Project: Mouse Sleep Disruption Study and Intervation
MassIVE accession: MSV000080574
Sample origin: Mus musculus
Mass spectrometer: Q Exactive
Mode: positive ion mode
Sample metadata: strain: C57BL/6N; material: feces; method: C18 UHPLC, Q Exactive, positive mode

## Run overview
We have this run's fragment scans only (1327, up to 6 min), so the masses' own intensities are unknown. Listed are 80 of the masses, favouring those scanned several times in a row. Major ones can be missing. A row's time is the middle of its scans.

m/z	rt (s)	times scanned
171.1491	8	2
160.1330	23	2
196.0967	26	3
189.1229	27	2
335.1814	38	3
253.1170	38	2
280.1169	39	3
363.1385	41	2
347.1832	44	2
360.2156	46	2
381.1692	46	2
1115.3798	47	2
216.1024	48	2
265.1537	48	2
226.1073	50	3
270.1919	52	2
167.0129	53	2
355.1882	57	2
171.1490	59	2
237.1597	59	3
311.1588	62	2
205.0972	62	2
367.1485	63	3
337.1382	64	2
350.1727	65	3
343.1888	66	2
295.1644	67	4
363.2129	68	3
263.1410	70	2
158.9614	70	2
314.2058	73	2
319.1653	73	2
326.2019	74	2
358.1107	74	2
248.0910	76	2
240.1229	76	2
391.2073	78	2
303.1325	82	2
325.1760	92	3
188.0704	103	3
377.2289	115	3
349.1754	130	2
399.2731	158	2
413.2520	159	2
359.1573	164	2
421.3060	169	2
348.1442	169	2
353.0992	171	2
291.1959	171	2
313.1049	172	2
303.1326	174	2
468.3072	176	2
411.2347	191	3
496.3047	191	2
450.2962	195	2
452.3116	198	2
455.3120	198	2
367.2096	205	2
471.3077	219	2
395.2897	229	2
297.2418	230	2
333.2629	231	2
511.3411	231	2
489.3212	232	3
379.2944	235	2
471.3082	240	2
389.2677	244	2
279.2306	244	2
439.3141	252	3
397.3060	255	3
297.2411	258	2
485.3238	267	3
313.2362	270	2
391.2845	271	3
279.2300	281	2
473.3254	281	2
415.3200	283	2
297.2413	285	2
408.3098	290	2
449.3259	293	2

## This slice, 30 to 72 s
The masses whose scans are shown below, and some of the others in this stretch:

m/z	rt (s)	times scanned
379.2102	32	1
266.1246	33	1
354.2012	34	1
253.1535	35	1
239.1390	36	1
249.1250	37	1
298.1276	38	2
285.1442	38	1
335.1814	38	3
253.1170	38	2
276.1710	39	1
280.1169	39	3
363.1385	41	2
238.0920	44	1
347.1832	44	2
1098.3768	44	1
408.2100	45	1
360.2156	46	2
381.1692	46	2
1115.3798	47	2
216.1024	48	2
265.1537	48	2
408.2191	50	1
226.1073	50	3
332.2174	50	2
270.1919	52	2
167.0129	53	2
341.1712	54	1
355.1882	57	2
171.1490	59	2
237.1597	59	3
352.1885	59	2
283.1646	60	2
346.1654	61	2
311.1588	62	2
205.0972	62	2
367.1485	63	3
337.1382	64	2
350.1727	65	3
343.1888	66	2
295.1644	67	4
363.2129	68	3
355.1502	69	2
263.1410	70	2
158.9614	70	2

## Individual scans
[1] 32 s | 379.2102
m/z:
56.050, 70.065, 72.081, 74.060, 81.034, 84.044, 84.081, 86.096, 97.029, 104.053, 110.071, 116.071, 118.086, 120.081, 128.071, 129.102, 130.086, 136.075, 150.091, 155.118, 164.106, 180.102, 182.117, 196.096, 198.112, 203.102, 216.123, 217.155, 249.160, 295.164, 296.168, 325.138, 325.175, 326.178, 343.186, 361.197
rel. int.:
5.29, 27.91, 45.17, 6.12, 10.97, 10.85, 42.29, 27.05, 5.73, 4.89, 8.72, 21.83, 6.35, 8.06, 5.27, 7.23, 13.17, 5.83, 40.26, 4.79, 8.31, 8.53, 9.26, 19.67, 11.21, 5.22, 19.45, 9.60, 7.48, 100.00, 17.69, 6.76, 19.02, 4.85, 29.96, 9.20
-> Likely formula C16H30N2O8 ([M+H]+, ion C16H31N2O8+).
Peak formulas, by exact mass: 56.050 C3H6N+; 70.065 C4H8N+; 72.081 C4H10N+; 74.060 C3H8NO+; 81.034 C5H5O+; 84.044 C4H6NO+; 84.081 C5H10N+; 86.096 C5H12N+; 97.029 C5H5O2+; 116.071 C5H10NO2+; 118.086 C5H12NO2+; 120.081 C8H10N+; 128.071 C6H10NO2+; 129.102 C6H13N2O+; 136.075 C8H10NO+; 150.091 C9H12NO+; 155.118 C8H15N2O+; 164.106 C10H14NO+; 180.102 C10H14NO2+; 182.117 C10H16NO2+; 196.096 C10H14NO3+; 198.112 C10H16NO3+; 203.102 C8H15N2O4+; 216.123 C10H18NO4+; 217.155 C10H21N2O3+; 249.160 C14H21N2O2+; 295.164 C15H23N2O4+; 325.175 C16H25N2O5+ loss of 3 H2O; 343.186 C16H27N2O6+ loss of 2 H2O; 361.197 C16H29N2O7+ loss of H2O

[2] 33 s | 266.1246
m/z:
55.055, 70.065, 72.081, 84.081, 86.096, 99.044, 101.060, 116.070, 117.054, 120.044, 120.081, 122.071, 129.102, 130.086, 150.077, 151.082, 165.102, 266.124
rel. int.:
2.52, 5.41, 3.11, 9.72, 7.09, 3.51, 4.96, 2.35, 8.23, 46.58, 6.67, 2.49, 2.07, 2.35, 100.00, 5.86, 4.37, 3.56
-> Likely formula C11H15N5O3 ([M+H]+, ion C11H16N5O3+). Class: Purine nucleosides.
Peak formulas, by exact mass: 70.065 C4H8N+; 84.081 C5H10N+; 86.096 C5H12N+; 101.060 C5H9O2+; 117.054 C5H9O3+; 120.044 C7H6NO+; 120.081 C8H10N+; 150.077 C6H8N5+; 165.102 C9H13N2O+; 266.124 C11H16N5O3+ (precursor)

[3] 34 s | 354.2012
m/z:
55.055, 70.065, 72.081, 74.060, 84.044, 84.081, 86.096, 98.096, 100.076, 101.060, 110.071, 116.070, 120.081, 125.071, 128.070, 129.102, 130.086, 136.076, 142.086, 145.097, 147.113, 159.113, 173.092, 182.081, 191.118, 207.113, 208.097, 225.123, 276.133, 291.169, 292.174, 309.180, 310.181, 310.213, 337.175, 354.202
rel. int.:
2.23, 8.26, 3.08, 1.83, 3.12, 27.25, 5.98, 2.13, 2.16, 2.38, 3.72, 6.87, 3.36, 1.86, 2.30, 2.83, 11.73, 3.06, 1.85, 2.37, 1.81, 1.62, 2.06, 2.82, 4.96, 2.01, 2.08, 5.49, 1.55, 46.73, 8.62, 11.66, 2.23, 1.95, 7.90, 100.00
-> Ion formula probably C17H28N3O5+.
Peak formulas, by exact mass: 55.055 C4H7+; 70.065 C4H8N+; 72.081 C4H10N+; 84.044 C4H6NO+; 84.081 C5H10N+; 86.096 C5H12N+; 98.096 C6H12N+; 100.076 C5H10NO+; 101.060 C5H9O2+; 110.071 C5H8N3+; 116.070 C5H10NO2+; 120.081 C8H10N+; 128.070 C6H10NO2+; 129.102 C6H13N2O+; 136.076 C8H10NO+; 145.097 C6H13N2O2+; 173.092 C7H13N2O3+; 182.081 C9H12NO3+; 191.118 C11H15N2O+; 207.113 C11H15N2O2+; 208.097 C11H14NO3+; 225.123 C11H17N2O3+; 291.169 C16H23N2O3+ loss of CH5NO2; 309.180 C16H25N2O4+ loss of CH3NO; 310.213 C16H28N3O3+ loss of CO2; 337.175 C17H25N2O5+ loss of NH3; 354.202 C17H28N3O5+ (precursor)

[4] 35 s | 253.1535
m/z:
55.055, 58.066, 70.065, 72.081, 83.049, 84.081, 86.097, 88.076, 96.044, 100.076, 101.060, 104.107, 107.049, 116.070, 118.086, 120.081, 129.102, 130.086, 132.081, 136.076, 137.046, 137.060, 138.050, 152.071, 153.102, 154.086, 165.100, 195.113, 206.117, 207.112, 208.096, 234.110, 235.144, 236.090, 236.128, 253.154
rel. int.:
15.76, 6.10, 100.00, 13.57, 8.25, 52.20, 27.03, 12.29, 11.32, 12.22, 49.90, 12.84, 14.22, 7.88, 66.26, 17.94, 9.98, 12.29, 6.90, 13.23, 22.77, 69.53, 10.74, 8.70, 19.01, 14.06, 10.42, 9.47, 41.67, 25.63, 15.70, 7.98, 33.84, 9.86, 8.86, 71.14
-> Ion formula probably C13H21N2O3+.
Peak formulas, by exact mass: 55.055 C4H7+; 58.066 C3H8N+; 70.065 C4H8N+; 72.081 C4H10N+; 83.049 C5H7O+; 84.081 C5H10N+; 86.097 C5H12N+; 88.076 C4H10NO+; 96.044 C5H6NO+; 100.076 C5H10NO+; 101.060 C5H9O2+; 104.107 C5H14NO+; 107.049 C7H7O+; 116.070 C5H10NO2+; 118.086 C5H12NO2+; 120.081 C8H10N+; 129.102 C6H13N2O+; 132.081 C9H10N+; 136.076 C8H10NO+; 137.046 C7H7NO2+•; 137.060 C8H9O2+; 152.071 C8H10NO2+; 153.102 C8H13N2O+; 154.086 C8H12NO2+ loss of C5H9NO; 195.113 C10H15N2O2+ loss of C3H6O; 206.117 C12H16NO2+ loss of CH5NO; 207.112 C11H15N2O2+ loss of C2H6O; 208.096 C11H14NO3+ loss of C2H7N; 235.144 C13H19N2O2+ loss of H2O; 236.128 C13H18NO3+ loss of NH3; 253.154 C13H21N2O3+ (precursor)

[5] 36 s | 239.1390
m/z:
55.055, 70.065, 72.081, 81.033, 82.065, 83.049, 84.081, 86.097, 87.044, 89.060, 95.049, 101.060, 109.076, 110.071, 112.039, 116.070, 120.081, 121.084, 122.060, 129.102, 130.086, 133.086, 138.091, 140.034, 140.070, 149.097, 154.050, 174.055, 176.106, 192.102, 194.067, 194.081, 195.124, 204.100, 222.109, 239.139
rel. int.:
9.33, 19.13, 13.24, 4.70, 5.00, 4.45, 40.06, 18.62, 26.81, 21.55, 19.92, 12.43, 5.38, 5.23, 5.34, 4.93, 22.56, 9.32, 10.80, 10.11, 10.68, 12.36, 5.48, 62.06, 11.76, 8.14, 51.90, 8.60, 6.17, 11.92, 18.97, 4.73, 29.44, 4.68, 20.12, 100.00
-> Ion formula probably C12H19N2O3+.
Peak formulas, by exact mass: 55.055 C4H7+; 70.065 C4H8N+; 72.081 C4H10N+; 81.033 C5H5O+; 82.065 C5H8N+; 83.049 C5H7O+; 84.081 C5H10N+; 86.097 C5H12N+; 87.044 C4H7O2+; 95.049 C6H7O+; 101.060 C5H9O2+; 109.076 C6H9N2+; 112.039 C5H6NO2+; 116.070 C5H10NO2+; 120.081 C8H10N+; 122.060 C7H8NO+; 129.102 C6H13N2O+; 138.091 C8H12NO+; 140.034 C6H6NO3+ loss of C6H13N; 140.070 C7H10NO2+ loss of C5H9NO; 149.097 C10H13O+ loss of C2H6N2O2; 154.050 C7H8NO3+ loss of C5H11N; 176.106 C11H14NO+ loss of CH5NO2; 192.102 C11H14NO2+ loss of CH5NO; 194.081 C10H12NO3+ loss of C2H7N; 195.124 C11H17NO2+•; 239.139 C12H19N2O3+ (precursor)

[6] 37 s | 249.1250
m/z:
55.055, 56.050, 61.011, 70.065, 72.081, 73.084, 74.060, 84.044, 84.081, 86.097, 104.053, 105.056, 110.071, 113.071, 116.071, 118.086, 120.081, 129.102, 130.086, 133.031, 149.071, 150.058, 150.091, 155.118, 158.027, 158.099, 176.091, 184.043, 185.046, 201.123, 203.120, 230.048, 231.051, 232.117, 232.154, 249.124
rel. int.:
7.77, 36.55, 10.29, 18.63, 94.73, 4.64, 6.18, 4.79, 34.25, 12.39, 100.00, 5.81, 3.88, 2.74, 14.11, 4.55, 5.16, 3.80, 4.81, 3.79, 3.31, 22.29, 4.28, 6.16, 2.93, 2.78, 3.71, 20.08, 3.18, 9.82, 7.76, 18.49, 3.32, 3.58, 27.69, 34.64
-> Level 3: C10H20N2O3S | [M+H]+ | met-val or isomer | O=C(O)C(NC(=O)C(N)CCSC)C(C)C.
Peak formulas, by exact mass: 55.055 C4H7+; 56.050 C3H6N+; 61.011 C2H5S+; 70.065 C4H8N+; 72.081 C4H10N+; 74.060 C3H8NO+; 84.044 C4H6NO+; 84.081 C5H10N+; 86.097 C5H12N+; 104.053 C4H10NS+; 116.071 C5H10NO2+; 118.086 C5H12NO2+; 120.081 C8H10N+; 129.102 C6H13N2O+; 155.118 C8H15N2O+ loss of C2H6O2S; 158.099 C8H16NS+ loss of C2H5NO3; 201.123 C9H17N2O3+ loss of CH4S; 203.120 C9H19N2OS+ loss of CH2O2; 249.124 C10H21N2O3S+ (precursor)

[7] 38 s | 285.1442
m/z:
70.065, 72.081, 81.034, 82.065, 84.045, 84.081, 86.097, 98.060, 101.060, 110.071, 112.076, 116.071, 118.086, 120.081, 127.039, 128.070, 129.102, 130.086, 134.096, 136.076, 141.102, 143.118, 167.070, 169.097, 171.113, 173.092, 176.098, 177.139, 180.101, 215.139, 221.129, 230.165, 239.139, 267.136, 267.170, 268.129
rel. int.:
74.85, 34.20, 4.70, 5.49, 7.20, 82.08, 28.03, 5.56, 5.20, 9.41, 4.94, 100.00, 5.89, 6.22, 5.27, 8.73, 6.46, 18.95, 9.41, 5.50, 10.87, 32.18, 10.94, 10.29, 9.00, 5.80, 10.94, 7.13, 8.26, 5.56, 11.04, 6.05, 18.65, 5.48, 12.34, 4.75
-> Likely formula C13H20N2O5 ([M+H]+, ion C13H21N2O5+).
Peak formulas, by exact mass: 70.065 C4H8N+; 72.081 C4H10N+; 81.034 C5H5O+; 82.065 C5H8N+; 84.045 C4H6NO+; 84.081 C5H10N+; 86.097 C5H12N+; 98.060 C5H8NO+; 101.060 C5H9O2+; 112.076 C6H10NO+; 116.071 C5H10NO2+; 118.086 C5H12NO2+; 120.081 C8H10N+; 127.039 C6H7O3+; 128.070 C6H10NO2+; 129.102 C6H13N2O+; 134.096 C9H12N+; 136.076 C8H10NO+; 141.102 C7H13N2O+; 143.118 C7H15N2O+; 167.070 C9H11O3+; 169.097 C8H13N2O2+; 171.113 C8H15N2O2+; 173.092 C7H13N2O3+; 177.139 C11H17N2+; 180.101 C10H14NO2+; 215.139 C10H19N2O3+ loss of C3H2O2; 221.129 C12H17N2O2+ loss of CH2O2 + H2O; 239.139 C12H19N2O3+ loss of CH2O2

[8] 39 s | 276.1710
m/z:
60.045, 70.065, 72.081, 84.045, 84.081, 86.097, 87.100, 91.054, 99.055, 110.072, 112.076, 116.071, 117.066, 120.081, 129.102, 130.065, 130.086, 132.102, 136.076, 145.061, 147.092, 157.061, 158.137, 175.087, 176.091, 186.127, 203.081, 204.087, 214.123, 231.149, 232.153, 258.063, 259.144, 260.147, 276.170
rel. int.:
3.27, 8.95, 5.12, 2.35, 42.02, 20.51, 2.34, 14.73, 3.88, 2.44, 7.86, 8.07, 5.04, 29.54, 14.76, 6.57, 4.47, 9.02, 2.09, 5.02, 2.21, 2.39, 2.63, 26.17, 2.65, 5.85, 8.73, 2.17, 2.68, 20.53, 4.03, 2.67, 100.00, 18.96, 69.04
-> The ion is C15H22N3O2+.
Possible structures for C15H21N3O2 [M+H]+ (probability): 3-(4-aminobutyl)-6-benzylpiperazine-2,5-dione, NCCCCC1NC(=O)C(Cc2ccccc2)NC1=O (0.41); none of these (0.59)
Peak formulas, by exact mass: 70.065 C4H8N+; 72.081 C4H10N+; 84.081 C5H10N+; 86.097 C5H12N+; 91.054 C7H7+; 112.076 C6H10NO+; 116.071 C5H10NO2+; 117.066 C4H9N2O2+; 120.081 C8H10N+; 129.102 C6H13N2O+; 130.065 C9H8N+; 132.102 C6H14NO2+; 175.087 C10H11N2O+; 186.127 C13H16N+ loss of C2H6N2O2; 203.081 C11H11N2O2+ loss of C4H11N; 231.149 C14H19N2O+ loss of CH3NO; 259.144 C15H19N2O2+ loss of NH3; 276.170 C15H22N3O2+ (precursor)

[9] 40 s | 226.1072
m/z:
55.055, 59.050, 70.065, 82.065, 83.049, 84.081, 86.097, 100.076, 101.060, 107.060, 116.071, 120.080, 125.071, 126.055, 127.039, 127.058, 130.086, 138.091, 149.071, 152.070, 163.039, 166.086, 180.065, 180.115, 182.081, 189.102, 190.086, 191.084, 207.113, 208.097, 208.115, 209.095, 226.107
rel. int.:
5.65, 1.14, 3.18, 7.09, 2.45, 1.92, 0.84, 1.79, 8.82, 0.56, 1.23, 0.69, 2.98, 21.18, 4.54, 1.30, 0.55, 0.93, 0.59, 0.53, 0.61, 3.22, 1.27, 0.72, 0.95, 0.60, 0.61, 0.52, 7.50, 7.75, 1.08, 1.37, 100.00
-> Likely formula C11H15NO4 ([M+H]+, ion C11H16NO4+).
Possible structures for C11H15NO4 [M+H]+ (probability): 5-(3-hydroxy-2-methyl-4-oxo-1-pyridinyl)pentanoic acid, Cc1c(O)c(=O)ccn1CCCCC(=O)O (0.17); Cc1cc(O)cc(=O)n1CCCCC(=O)O (in silico) (0.06); none of these (0.77)
Peak formulas, by exact mass: 55.055 C4H7+; 59.050 C3H7O+; 70.065 C4H8N+; 82.065 C5H8N+; 83.049 C5H7O+; 84.081 C5H10N+; 100.076 C5H10NO+; 101.060 C5H9O2+; 116.071 C5H10NO2+; 126.055 C6H8NO2+; 127.039 C6H7O3+ loss of C5H9NO; 138.091 C8H12NO+ loss of C3H4O3; 166.086 C9H12NO2+ loss of C2H4O2; 180.065 C9H10NO3+ loss of C2H6O; 182.081 C9H12NO3+ loss of C2H4O; 208.097 C11H14NO3+ loss of H2O; 226.107 C11H16NO4+ (precursor)

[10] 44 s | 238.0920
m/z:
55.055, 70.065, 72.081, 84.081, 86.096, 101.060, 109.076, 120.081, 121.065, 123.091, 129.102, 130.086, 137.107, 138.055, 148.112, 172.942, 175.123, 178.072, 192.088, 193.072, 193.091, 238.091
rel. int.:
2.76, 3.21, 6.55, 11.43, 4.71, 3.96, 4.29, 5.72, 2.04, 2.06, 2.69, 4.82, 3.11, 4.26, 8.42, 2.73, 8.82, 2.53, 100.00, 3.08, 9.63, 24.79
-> Tentatively Sepiapterin, CC(O)C(=O)C1=Nc2c([nH]c(N)nc2=O)NC1 or a related isomer (C9H11N5O3, [M+H]+).
Possible structures for C9H11N5O3 [M+H]+ (probability): Sepiapterin, CC(O)C(=O)C1=Nc2c([nH]c(N)nc2=O)NC1 (0.48); none of these (0.52)
Peak formulas, by exact mass: 84.081 C5H10N+; 109.076 C6H9N2+; 138.055 C7H8NO2+; 192.088 C8H10N5O+ loss of CH2O2; 238.091 C9H12N5O3+ (precursor)

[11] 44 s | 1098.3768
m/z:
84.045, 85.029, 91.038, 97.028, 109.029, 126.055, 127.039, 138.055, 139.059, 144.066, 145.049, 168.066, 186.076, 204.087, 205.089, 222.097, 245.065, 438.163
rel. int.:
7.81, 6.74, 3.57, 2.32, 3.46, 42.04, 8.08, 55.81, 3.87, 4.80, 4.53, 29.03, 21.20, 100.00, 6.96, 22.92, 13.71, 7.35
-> Low-mass fragments fit 85.029 C4H5O2+, 84.045 C4H6NO+. Formula: undetermined. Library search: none.

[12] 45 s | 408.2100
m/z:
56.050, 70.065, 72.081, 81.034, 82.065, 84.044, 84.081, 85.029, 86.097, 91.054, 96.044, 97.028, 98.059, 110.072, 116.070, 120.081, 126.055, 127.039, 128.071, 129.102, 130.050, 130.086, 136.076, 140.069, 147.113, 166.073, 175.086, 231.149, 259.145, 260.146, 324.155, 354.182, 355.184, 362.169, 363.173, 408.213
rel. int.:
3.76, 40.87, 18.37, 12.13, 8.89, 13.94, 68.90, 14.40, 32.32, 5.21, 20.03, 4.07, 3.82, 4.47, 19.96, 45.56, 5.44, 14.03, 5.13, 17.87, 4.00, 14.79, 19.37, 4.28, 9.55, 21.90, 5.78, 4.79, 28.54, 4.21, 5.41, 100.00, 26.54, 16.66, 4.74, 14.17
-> Losses from the precursor: C2H6O to 362.169. Low-mass fragments fit 120.081 C8H10N+, 116.070 C5H10NO2+, 91.054 C7H7+, 86.097 C5H12N+, 85.029 C4H5O2+, 84.081 C5H10N+, 84.044 C4H6NO+, 82.065 C5H8N+, 72.081 C4H10N+, 70.065 C4H8N+. Formula: undetermined. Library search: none.

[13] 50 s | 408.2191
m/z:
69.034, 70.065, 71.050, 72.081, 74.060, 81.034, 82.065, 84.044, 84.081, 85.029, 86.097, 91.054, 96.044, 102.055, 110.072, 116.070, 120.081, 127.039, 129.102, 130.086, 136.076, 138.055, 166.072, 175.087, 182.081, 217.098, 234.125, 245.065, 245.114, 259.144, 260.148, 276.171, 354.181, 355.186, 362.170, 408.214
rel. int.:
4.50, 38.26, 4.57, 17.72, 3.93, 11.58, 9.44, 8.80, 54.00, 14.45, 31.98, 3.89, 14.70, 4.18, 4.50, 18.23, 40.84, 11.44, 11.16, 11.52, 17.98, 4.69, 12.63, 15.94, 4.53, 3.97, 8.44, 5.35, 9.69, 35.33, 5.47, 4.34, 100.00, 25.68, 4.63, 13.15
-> Low-mass fragments fit 120.081 C8H10N+, 116.070 C5H10NO2+, 86.097 C5H12N+, 85.029 C4H5O2+, 84.081 C5H10N+, 84.044 C4H6NO+, 82.065 C5H8N+, 72.081 C4H10N+, 70.065 C4H8N+. Formula: undetermined. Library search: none.

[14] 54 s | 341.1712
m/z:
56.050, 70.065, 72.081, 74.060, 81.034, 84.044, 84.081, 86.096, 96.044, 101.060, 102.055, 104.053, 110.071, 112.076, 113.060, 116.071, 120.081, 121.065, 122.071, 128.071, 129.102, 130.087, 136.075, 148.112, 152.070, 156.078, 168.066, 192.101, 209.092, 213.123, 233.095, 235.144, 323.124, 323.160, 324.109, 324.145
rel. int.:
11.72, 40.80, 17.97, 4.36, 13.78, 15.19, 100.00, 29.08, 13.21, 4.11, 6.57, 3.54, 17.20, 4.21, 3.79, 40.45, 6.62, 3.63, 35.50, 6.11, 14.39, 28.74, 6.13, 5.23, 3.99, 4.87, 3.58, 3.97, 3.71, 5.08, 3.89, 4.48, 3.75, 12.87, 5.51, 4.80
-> Losses from the precursor: H2O to 323.160. Ranked ion formulas (unconfirmed): C16H25N2O6+ 0.63. Top candidate: [M+H]+ of C16H24N2O6. If C16H25N2O6+: assigned ions: 324.145 C16H22NO6+, 323.160 C16H23N2O5+, 235.144 C13H19N2O2+, 213.123 C10H17N2O3+, 148.112 C10H14N+, 136.075 C8H10NO+, 129.102 C6H13N2O+, 128.071 C6H10NO2+, 120.081 C8H10N+, 116.071 C5H10NO2+, 102.055 C4H8NO2+, 101.060 C5H9O2+, 96.044 C5H6NO+, 86.096 C5H12N+, 84.081 C5H10N+, 84.044 C4H6NO+, 81.034 C5H5O+, 74.060 C3H8NO+, 72.081 C4H10N+, 70.065 C4H8N+, 56.050 C3H6N+. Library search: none.

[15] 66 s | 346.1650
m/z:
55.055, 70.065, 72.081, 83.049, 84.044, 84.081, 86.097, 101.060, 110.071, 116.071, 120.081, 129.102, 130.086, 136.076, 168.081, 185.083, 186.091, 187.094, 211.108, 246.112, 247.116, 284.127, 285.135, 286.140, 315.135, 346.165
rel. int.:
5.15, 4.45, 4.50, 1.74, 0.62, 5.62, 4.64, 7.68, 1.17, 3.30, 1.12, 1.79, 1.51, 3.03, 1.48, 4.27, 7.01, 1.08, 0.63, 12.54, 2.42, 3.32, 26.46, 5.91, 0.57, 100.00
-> Ranked ion formulas (unconfirmed): C19H24NO5+ 0.69. If C19H24NO5+: peaks explained: 284.127 C17H18NO3+, 246.112 C14H16NO3+, 186.091 C12H12NO+, 168.081 C12H10N+, 136.076 C8H10NO+, 120.081 C8H10N+, 116.071 C5H10NO2+, 101.060 C5H9O2+, 86.097 C5H12N+, 84.081 C5H10N+, 83.049 C5H7O+, 72.081 C4H10N+, 70.065 C4H8N+, 55.055 C4H7+. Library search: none.

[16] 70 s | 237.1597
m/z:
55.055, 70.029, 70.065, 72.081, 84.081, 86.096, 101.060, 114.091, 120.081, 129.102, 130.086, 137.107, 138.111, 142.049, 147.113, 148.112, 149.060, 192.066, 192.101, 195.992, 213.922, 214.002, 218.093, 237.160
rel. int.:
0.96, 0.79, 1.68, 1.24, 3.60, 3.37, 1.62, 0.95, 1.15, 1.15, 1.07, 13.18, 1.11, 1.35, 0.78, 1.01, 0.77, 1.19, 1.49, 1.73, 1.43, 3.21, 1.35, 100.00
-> Ion formula probably C13H21N2O2+.
Peak formulas, by exact mass: 55.055 C4H7+; 70.029 C3H4NO+; 70.065 C4H8N+; 72.081 C4H10N+; 84.081 C5H10N+; 86.096 C5H12N+; 101.060 C5H9O2+; 114.091 C6H12NO+; 120.081 C8H10N+; 129.102 C6H13N2O+; 137.107 C8H13N2+; 147.113 C6H15N2O2+ loss of C7H6; 148.112 C10H14N+ loss of C3H7NO2; 149.060 C9H9O2+ loss of C4H12N2; 192.101 C11H14NO2+ loss of C2H7N; 237.160 C13H21N2O2+ (precursor)

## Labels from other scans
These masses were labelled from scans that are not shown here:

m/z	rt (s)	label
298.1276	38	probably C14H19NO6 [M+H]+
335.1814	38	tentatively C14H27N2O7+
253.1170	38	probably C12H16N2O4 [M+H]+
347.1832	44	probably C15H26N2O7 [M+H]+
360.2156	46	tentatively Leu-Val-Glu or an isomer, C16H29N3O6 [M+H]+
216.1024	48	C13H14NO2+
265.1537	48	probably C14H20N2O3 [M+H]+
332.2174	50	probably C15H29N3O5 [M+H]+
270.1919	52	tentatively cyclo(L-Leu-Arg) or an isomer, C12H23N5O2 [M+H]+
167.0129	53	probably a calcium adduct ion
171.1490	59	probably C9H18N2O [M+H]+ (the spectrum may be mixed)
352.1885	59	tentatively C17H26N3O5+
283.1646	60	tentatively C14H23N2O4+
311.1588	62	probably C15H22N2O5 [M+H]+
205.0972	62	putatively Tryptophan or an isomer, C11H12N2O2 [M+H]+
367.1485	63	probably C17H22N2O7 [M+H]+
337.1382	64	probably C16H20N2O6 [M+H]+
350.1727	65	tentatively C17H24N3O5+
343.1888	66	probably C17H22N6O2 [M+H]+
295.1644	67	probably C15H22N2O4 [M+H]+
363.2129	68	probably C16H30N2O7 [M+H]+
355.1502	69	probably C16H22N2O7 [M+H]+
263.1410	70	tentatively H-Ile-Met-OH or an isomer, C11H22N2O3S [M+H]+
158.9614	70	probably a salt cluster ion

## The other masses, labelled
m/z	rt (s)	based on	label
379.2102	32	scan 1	probably C16H30N2O8 [M+H]+
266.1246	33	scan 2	probably C11H15N5O3 [M+H]+
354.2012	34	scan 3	tentatively C17H28N3O5+
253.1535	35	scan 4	tentatively C13H21N2O3+
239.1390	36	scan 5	tentatively C12H19N2O3+
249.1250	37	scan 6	tentatively met-val or an isomer, C10H20N2O3S [M+H]+
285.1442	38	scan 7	probably C13H20N2O5 [M+H]+
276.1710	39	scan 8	C15H22N3O2+
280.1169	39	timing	probably [M+H-H2O]+ of the molecule that gives 298.1276 (C14H19NO6)
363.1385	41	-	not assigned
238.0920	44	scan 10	tentatively Sepiapterin or an isomer, C9H11N5O3 [M+H]+
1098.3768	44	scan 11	not assigned
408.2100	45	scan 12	not assigned
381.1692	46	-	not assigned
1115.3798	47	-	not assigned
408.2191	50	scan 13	not assigned
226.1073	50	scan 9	probably C11H15NO4 [M+H]+
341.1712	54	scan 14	not assigned
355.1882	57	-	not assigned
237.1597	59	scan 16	tentatively C13H21N2O2+
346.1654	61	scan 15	not assigned

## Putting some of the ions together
- At 38 s, 2 masses probably come from one molecule, C14H19NO6: 298.1276 [M+H]+ and 280.1169 [M+H-H2O]+.